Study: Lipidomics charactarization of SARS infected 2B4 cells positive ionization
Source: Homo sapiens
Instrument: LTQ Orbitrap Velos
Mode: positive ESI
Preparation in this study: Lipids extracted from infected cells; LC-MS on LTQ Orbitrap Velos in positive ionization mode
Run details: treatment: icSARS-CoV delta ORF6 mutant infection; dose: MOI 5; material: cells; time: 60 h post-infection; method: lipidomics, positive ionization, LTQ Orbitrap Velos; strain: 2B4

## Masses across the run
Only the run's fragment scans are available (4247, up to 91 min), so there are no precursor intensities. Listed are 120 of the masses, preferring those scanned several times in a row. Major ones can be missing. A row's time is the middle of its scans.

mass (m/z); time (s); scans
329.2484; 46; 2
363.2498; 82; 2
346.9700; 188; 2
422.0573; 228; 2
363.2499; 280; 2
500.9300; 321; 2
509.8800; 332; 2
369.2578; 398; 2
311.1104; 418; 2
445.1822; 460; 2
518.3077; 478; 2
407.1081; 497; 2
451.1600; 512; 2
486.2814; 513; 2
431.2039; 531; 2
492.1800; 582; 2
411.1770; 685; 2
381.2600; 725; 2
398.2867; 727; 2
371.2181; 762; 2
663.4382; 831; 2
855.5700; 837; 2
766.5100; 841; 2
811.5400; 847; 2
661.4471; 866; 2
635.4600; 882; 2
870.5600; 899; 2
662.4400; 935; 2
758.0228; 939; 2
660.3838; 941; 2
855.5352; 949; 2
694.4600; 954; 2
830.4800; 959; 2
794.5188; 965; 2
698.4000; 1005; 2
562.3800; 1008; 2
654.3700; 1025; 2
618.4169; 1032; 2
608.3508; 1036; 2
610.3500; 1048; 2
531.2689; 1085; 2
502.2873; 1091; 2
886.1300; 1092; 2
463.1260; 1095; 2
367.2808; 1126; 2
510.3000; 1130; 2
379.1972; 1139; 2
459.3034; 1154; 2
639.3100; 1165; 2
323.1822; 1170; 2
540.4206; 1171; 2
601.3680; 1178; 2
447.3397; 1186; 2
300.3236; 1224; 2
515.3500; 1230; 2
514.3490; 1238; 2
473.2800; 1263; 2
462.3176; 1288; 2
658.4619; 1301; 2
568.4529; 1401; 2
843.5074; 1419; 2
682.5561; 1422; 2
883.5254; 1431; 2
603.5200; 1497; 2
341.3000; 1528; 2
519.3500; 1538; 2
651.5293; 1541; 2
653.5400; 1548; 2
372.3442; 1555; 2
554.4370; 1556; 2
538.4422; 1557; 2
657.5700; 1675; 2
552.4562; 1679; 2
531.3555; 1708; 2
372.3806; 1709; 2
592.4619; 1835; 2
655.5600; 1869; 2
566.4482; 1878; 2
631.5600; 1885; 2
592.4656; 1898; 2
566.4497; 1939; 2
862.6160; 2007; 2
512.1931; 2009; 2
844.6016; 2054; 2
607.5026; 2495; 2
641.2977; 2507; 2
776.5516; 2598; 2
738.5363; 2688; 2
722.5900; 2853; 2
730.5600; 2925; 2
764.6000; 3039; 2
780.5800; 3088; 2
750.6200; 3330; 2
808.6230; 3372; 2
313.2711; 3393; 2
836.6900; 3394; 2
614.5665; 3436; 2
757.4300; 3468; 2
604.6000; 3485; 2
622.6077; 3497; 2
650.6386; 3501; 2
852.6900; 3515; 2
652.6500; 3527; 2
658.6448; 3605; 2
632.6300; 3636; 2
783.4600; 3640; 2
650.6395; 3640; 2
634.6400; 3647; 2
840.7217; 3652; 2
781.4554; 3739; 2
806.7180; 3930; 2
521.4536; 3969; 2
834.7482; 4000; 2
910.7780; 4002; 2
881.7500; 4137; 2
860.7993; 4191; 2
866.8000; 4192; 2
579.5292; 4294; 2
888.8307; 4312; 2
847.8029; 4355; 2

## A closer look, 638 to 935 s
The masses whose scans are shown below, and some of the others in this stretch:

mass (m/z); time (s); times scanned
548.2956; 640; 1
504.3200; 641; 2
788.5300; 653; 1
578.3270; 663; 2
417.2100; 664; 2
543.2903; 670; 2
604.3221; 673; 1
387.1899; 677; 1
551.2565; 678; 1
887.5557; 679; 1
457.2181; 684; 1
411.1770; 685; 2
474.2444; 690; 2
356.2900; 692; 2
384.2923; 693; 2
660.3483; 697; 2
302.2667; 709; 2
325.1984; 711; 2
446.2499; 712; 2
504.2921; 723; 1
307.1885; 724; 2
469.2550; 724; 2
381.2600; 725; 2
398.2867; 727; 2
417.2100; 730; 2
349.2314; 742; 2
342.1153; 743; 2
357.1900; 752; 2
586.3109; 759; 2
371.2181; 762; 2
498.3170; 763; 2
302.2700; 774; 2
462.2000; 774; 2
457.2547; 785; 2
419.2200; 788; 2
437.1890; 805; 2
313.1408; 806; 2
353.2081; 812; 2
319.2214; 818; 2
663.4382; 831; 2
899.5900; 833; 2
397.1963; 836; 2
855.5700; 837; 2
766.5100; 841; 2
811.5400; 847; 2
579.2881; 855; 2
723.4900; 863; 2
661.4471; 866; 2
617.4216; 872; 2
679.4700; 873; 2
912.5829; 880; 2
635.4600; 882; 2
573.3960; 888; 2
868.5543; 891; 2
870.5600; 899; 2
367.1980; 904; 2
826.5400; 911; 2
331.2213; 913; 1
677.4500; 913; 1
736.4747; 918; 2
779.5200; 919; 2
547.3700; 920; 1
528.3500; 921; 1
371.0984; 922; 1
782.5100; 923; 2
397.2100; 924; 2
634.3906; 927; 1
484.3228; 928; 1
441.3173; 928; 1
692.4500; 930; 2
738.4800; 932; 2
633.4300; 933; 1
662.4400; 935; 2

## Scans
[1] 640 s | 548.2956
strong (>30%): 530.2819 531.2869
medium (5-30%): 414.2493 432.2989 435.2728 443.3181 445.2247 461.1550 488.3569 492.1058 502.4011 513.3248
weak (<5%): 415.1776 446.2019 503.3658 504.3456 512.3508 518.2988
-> Tentative composition C33H42NO6+. This scan alone may not settle the call. Some main peaks are unassigned, so the spectrum may be mixed.

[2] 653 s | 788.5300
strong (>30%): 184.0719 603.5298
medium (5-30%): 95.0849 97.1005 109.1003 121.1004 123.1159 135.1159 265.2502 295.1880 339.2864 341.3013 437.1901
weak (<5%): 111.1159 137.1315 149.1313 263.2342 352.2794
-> Fragments with one fitting formula: 135.1159 C10H15+, 123.1159 C9H15+, 121.1004 C9H13+, 109.1003 C8H13+, 97.1005 C7H13+, 95.0849 C7H11+.

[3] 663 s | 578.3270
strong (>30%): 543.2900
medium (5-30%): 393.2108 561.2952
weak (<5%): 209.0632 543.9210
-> Losses from the precursor: H2O + NH3 to 543.2900. Formula candidates: C31H48NO9+, score 0.24.

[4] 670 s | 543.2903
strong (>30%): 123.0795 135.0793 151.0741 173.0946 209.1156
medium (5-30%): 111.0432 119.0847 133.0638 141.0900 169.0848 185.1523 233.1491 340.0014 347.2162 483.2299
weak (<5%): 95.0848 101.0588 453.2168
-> Tentative composition C31H43O8+. (p = 0.70).
Assigned peaks: 95.0848 C7H11+; 101.0588 C5H9O2+; 111.0432 C6H7O2+; 119.0847 C9H11+; 123.0795 C8H11O+; 133.0638 C9H9O+; 135.0793 C9H11O+; 141.0900 C8H13O2+; 151.0741 C9H11O2+; 169.0848 C9H13O3+; 173.0946 C12H13O+; 185.1523 C11H21O2+; 209.1156 C12H17O3+

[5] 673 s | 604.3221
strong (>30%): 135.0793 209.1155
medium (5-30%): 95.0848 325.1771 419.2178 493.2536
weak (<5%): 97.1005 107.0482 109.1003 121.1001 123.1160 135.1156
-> Likely CC(C)(c1ccc(O)cc1)c1ccc(OCC(O)COc2ccc(C(C)(C)c3ccc(OCC(O)CO)cc3)cc2)cc1 (C36H42O7, [M+NH4]+). (p = 0.75). Class: Benzene and substituted derivatives.
Chance of each structure for C36H42O7 [M+NH4]+: 0.75 CC(C)(c1ccc(O)cc1)c1ccc(OCC(O)COc2ccc(C(C)(C)c3ccc(OCC(O)CO)cc3)cc2)cc1; 0.04 CC(C)(c1ccc(OCC(O)CO)cc1)c1ccc(Oc2ccc(C(C)(C)c3ccc(OCC(O)CO)cc3)cc2)cc1; 0.21 not listed
Assigned peaks: 95.0848 C7H11+; 135.0793 C9H11O+ (piece *C(C)(C)c1ccc(O)cc1); 209.1155 C12H17O3+ (piece *C(C)(C)c1ccc(OCC(O)CO)cc1); 325.1771 C21H25O3+; 419.2178 C27H31O4+; 493.2536 C30H37O6+

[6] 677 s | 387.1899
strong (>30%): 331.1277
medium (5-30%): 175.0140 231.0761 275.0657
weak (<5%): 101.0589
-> Losses from the precursor: C4H8 to 331.1277. Formula candidates: C19H32O6P+, score 0.55; C24H28NaO3+, score 0.09. Top candidate: [M+H]+ of C19H31O6P. Assuming C19H32O6P+: fragment formulas: 331.1277 C15H24O6P+, 275.0657 C11H16O6P+, 231.0761 C10H16O4P+, 175.0140 C6H8O4P+. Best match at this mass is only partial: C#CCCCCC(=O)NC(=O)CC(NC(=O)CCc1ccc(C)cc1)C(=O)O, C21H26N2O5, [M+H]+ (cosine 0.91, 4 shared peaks).

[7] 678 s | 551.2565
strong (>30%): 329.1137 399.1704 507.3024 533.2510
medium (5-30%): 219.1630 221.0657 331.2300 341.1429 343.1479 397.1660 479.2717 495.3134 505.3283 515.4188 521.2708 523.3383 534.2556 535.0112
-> Tentative composition C30H40NaO8+.

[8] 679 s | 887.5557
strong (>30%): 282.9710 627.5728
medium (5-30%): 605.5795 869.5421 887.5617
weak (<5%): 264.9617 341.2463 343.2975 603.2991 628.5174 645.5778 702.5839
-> Tentative composition C47H84O13P+. This scan alone may not settle the call.

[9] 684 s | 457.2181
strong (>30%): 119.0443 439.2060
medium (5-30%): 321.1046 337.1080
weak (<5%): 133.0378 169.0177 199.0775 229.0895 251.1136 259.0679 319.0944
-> Tentative composition C26H33O7+. This ion alone may not settle the call. Some main peaks are unassigned, so the spectrum may be mixed.

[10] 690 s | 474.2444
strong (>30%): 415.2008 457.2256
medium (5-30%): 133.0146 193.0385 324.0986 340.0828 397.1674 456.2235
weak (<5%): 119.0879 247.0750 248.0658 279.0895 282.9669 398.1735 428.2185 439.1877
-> Tentative composition C26H36NO7+. This scan alone may not settle the call.

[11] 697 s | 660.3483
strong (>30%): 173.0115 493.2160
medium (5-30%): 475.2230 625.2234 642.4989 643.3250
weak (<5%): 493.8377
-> The ion is C39H50NO8+. This scan alone may not settle the call. Some main peaks are unassigned, so the spectrum may be mixed.

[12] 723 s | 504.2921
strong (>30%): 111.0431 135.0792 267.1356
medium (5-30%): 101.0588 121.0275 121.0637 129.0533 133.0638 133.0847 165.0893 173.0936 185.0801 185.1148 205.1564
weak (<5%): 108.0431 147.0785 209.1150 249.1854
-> Fragments with one fitting formula: 135.0792 C9H11O+, 133.0847 C6H13O3+, 121.0637 C8H9O+, 111.0431 C6H7O2+, 101.0588 C5H9O2+.

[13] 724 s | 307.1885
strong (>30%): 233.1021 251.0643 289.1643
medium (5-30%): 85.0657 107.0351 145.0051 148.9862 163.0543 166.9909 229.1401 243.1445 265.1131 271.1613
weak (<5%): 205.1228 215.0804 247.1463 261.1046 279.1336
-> The ion is C18H27O4+. This scan alone may not settle the call. Some main peaks are unassigned, so the spectrum may be mixed.

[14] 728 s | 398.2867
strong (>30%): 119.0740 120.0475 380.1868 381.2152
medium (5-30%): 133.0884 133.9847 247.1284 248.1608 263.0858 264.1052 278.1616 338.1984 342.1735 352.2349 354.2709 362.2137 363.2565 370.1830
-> Tentative composition C22H40NO5+. This scan alone may not settle the call. Some main peaks are unassigned, so the spectrum may be mixed.

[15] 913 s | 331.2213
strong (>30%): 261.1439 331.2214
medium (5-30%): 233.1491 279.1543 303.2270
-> Losses from the precursor: CO to 303.2270. Formula candidates: C19H32NaO3+, score 0.45.

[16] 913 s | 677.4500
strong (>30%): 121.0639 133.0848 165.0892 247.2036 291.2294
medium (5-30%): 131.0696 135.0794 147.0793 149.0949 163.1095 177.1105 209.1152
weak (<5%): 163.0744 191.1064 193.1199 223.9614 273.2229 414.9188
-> Fragments with one fitting formula: 149.0949 C10H13O+, 135.0794 C9H11O+, 133.0848 C6H13O3+, 131.0696 C6H11O3+, 121.0639 C8H9O+.

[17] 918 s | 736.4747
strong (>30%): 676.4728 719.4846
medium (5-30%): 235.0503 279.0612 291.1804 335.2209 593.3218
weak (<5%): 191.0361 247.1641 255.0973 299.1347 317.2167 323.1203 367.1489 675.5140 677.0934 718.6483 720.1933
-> Tentative composition C37H70NO13+. This scan alone may not settle the call.

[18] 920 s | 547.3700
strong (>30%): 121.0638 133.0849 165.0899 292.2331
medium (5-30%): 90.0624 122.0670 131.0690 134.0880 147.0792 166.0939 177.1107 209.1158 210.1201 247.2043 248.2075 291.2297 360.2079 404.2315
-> Formula candidates: C31H51N2O6+, score 0.53. Assuming C31H51N2O6+: peaks explained: 291.2297 C19H31O2+, 247.2043 C17H27O+, 209.1158 C12H17O3+, 165.0899 C10H13O2+, 147.0792 C10H11O+, 131.0690 C6H11O3+, 121.0638 C8H9O+.

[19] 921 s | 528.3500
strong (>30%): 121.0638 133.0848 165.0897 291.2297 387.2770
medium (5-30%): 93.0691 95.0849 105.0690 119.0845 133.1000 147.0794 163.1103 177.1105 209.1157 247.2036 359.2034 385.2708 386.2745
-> Fragments with one fitting formula: 133.1000 C10H13+, 133.0848 C6H13O3+, 121.0638 C8H9O+, 119.0845 C9H11+, 105.0690 C8H9+, 95.0849 C7H11+, 93.0691 C7H9+.

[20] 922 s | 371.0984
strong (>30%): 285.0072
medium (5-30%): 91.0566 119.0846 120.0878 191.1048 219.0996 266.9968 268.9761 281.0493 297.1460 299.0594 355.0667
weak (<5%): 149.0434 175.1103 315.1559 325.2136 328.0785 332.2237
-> Reads as siloxane background ion. This scan alone may not settle the call. (p = 0.93)

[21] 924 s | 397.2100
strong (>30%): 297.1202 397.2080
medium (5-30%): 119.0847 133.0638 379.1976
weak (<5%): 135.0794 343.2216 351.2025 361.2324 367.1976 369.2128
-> Tentative composition C23H29N2O4+. (p = 0.68).
Assigned peaks: 119.0847 C9H11+; 133.0638 C9H9O+; 297.1202 C17H17N2O3+; 367.1976 C22H27N2O3+ (loss of CH2O); 379.1976 C23H27N2O3+ (loss of H2O); 397.2080 C23H29N2O4+ (precursor)

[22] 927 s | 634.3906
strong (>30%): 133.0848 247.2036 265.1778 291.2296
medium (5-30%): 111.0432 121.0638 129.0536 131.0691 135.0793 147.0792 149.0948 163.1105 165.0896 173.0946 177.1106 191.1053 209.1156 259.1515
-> Formula candidates: C35H56NO9+, score 0.66. Top candidate: [M+NH4]+ of C35H52O9. Assuming C35H56NO9+: peaks explained: 291.2296 C19H31O2+, 265.1778 C16H25O3+, 259.1515 C13H23O5+, 247.2036 C17H27O+, 209.1156 C12H17O3+, 191.1053 C12H15O2+, 173.0946 C12H13O+, 165.0896 C10H13O2+, 163.1105 C11H15O+, 149.0948 C10H13O+, 147.0792 C10H11O+, 135.0793 C9H11O+, 131.0691 C6H11O3+, 129.0536 C6H9O3+, 121.0638 C8H9O+, 111.0432 C6H7O2+.

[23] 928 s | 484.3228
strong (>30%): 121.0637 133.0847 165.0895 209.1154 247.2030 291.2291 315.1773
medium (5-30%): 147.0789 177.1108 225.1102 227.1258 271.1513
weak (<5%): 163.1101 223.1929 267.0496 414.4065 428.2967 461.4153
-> Formula candidates: C26H46NO7+, score 0.79. Assuming C26H46NO7+: peaks explained: 315.1773 C16H27O6+, 291.2291 C19H31O2+, 271.1513 C14H23O5+, 247.2030 C17H27O+, 227.1258 C12H19O4+, 225.1102 C12H17O4+, 209.1154 C12H17O3+, 165.0895 C10H13O2+, 147.0789 C10H11O+, 121.0637 C8H9O+.

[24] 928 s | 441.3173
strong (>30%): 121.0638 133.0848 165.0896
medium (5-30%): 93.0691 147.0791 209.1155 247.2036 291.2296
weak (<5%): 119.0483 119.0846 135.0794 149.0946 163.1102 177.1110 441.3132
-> [M+H]+ of C25H44O6; a weak lead is CCCCCCCCCc1ccc(OCCOCCOCCOCCOCCO)cc1 or something close to it. (p = 0.52). Class: Phenol ethers.
Chance of each structure for C25H44O6 [M+H]+: 0.12 CCCCCCCCCc1ccc(OCCOCCOCCOCCOCCO)cc1; 0.09 CCCCCCC(C)(C)c1ccc(OCCOCCOCCOCCOCCO)cc1; 0.04 CCC(C)CCC(CC)c1ccc(OCCOCCOCCOCCOCCO)cc1; 0.75 not listed
Assigned peaks: 93.0691 C7H9+; 121.0638 C8H9O+; 147.0791 C10H11O+; 165.0896 C10H13O2+; 209.1155 C12H17O3+; 247.2036 C17H27O+; 291.2296 C19H31O2+; 441.3132 C25H45O6+ (precursor)

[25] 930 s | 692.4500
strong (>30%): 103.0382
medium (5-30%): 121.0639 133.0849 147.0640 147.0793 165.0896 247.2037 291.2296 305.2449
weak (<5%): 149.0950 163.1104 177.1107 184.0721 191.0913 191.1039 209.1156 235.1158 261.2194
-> Tentative composition C35H66NO12+. The call may need more than this one scan. (p = 0.60).
Chance of each structure for C35H62O12 [M+NH4]+: 0.26 CCCCCCCCCc1ccc(OCCOCCOCCOCCOCCOCCOCCOCCOCCOCC(=O)O)cc1; 0.03 CCC(C)CCC(CC)c1ccc(OCCOCCOCCOCCOCCOCCOCCOCCOCCOCC(=O)O)cc1; 0.71 not listed
Assigned peaks: 103.0382 C4H7O3+; 121.0639 C8H9O+; 133.0849 C6H13O3+; 147.0640 C6H11O4+; 147.0793 C10H11O+; 165.0896 C10H13O2+; 247.2037 C17H27O+; 261.2194 C18H29O+; 291.2296 C19H31O2+; 305.2449 C20H33O2+

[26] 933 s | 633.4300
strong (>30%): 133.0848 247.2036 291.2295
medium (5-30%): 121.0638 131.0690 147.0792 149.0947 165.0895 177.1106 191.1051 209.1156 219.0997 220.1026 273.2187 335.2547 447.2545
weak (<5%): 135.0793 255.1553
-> Tentative composition C32H61N2O10+. (p = 0.57).
Chance of each structure for C32H57NO10 [M+NH4]+: 0.18 CCCCCCCCCc1ccc(OCCOCCOCCOCCOCCOCCOCCOCCOC(N)=O)cc1 (in silico); 0.82 not listed
Assigned peaks: 121.0638 C8H9O+; 131.0690 C6H11O3+; 133.0848 C6H13O3+; 135.0793 C9H11O+; 147.0792 C10H11O+; 149.0947 C10H13O+; 165.0895 C10H13O2+; 177.1106 C8H17O4+; 191.1051 C12H15O2+; 209.1156 C12H17O3+; 219.0997 C13H15O3+; 247.2036 C17H27O+; 273.2187 C19H29O+; 291.2295 C19H31O2+; 335.2547 C21H35O3+; 447.2545 C22H39O9+

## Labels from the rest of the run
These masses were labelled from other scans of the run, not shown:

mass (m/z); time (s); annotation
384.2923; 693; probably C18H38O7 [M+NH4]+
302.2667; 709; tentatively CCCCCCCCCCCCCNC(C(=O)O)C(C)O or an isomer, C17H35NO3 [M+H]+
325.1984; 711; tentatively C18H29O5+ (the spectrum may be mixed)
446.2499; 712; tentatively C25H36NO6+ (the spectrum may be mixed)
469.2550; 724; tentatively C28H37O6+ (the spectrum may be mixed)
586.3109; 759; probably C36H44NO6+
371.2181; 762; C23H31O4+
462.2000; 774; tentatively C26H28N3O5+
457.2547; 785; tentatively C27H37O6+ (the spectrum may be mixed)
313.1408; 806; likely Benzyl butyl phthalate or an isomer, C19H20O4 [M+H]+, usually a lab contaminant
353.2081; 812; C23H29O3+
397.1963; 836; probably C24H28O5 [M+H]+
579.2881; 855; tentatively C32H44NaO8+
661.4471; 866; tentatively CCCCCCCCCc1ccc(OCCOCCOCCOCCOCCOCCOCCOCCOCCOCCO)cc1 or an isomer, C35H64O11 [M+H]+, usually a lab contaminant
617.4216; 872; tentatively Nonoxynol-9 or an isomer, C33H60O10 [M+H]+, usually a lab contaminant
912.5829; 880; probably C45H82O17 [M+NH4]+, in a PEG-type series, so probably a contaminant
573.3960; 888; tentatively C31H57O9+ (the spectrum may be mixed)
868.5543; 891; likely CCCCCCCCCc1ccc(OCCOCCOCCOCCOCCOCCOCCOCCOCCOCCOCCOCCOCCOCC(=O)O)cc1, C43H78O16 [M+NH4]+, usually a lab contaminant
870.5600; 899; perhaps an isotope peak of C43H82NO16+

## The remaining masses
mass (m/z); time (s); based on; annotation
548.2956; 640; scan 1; tentatively C33H42NO6+ (the spectrum may be mixed)
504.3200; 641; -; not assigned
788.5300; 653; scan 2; not assigned
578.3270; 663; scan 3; not assigned
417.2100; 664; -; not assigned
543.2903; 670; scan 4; tentatively C31H43O8+
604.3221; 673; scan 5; likely CC(C)(c1ccc(O)cc1)c1ccc(OCC(O)COc2ccc(C(C)(C)c3ccc(OCC(O)CO)cc3)cc2)cc1, C36H42O7 [M+NH4]+, usually a lab contaminant
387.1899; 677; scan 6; not assigned
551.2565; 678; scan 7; tentatively C30H40NaO8+
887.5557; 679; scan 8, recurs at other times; tentatively C47H84O13P+ (perhaps background, or a peak's tail)
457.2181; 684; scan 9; tentatively C26H33O7+ (the spectrum may be mixed)
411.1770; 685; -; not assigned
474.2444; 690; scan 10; tentatively C26H36NO7+
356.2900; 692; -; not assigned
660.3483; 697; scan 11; probably C39H50NO8+ (the spectrum may be mixed)
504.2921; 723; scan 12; not assigned
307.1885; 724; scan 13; probably C18H27O4+ (the spectrum may be mixed)
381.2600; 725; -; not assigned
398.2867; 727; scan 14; tentatively C22H40NO5+ (the spectrum may be mixed)
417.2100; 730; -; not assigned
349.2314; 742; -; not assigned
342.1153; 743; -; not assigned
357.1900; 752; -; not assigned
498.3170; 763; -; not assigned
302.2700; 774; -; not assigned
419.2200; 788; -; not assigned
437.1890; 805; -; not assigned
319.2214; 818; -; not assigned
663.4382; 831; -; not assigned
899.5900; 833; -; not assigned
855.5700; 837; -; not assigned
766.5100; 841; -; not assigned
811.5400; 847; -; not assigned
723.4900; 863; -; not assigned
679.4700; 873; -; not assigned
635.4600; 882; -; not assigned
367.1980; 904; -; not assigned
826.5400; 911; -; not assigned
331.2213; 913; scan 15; not assigned
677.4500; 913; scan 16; not assigned
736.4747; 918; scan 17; tentatively C37H70NO13+, in a PEG-type series, so probably a contaminant
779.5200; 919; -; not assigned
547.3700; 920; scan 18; not assigned
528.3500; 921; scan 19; not assigned
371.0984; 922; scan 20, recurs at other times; probably a siloxane background ion (perhaps background, or a peak's tail)
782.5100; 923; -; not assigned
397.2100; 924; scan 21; tentatively C23H29N2O4+
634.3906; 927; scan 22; not assigned
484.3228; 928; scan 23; not assigned
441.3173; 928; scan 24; tentatively CCCCCCCCCc1ccc(OCCOCCOCCOCCOCCO)cc1 or an isomer, C25H44O6 [M+H]+, usually a lab contaminant
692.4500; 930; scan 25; tentatively C35H66NO12+, in a PEG-type series, so probably a contaminant
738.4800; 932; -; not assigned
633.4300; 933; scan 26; tentatively C32H61N2O10+
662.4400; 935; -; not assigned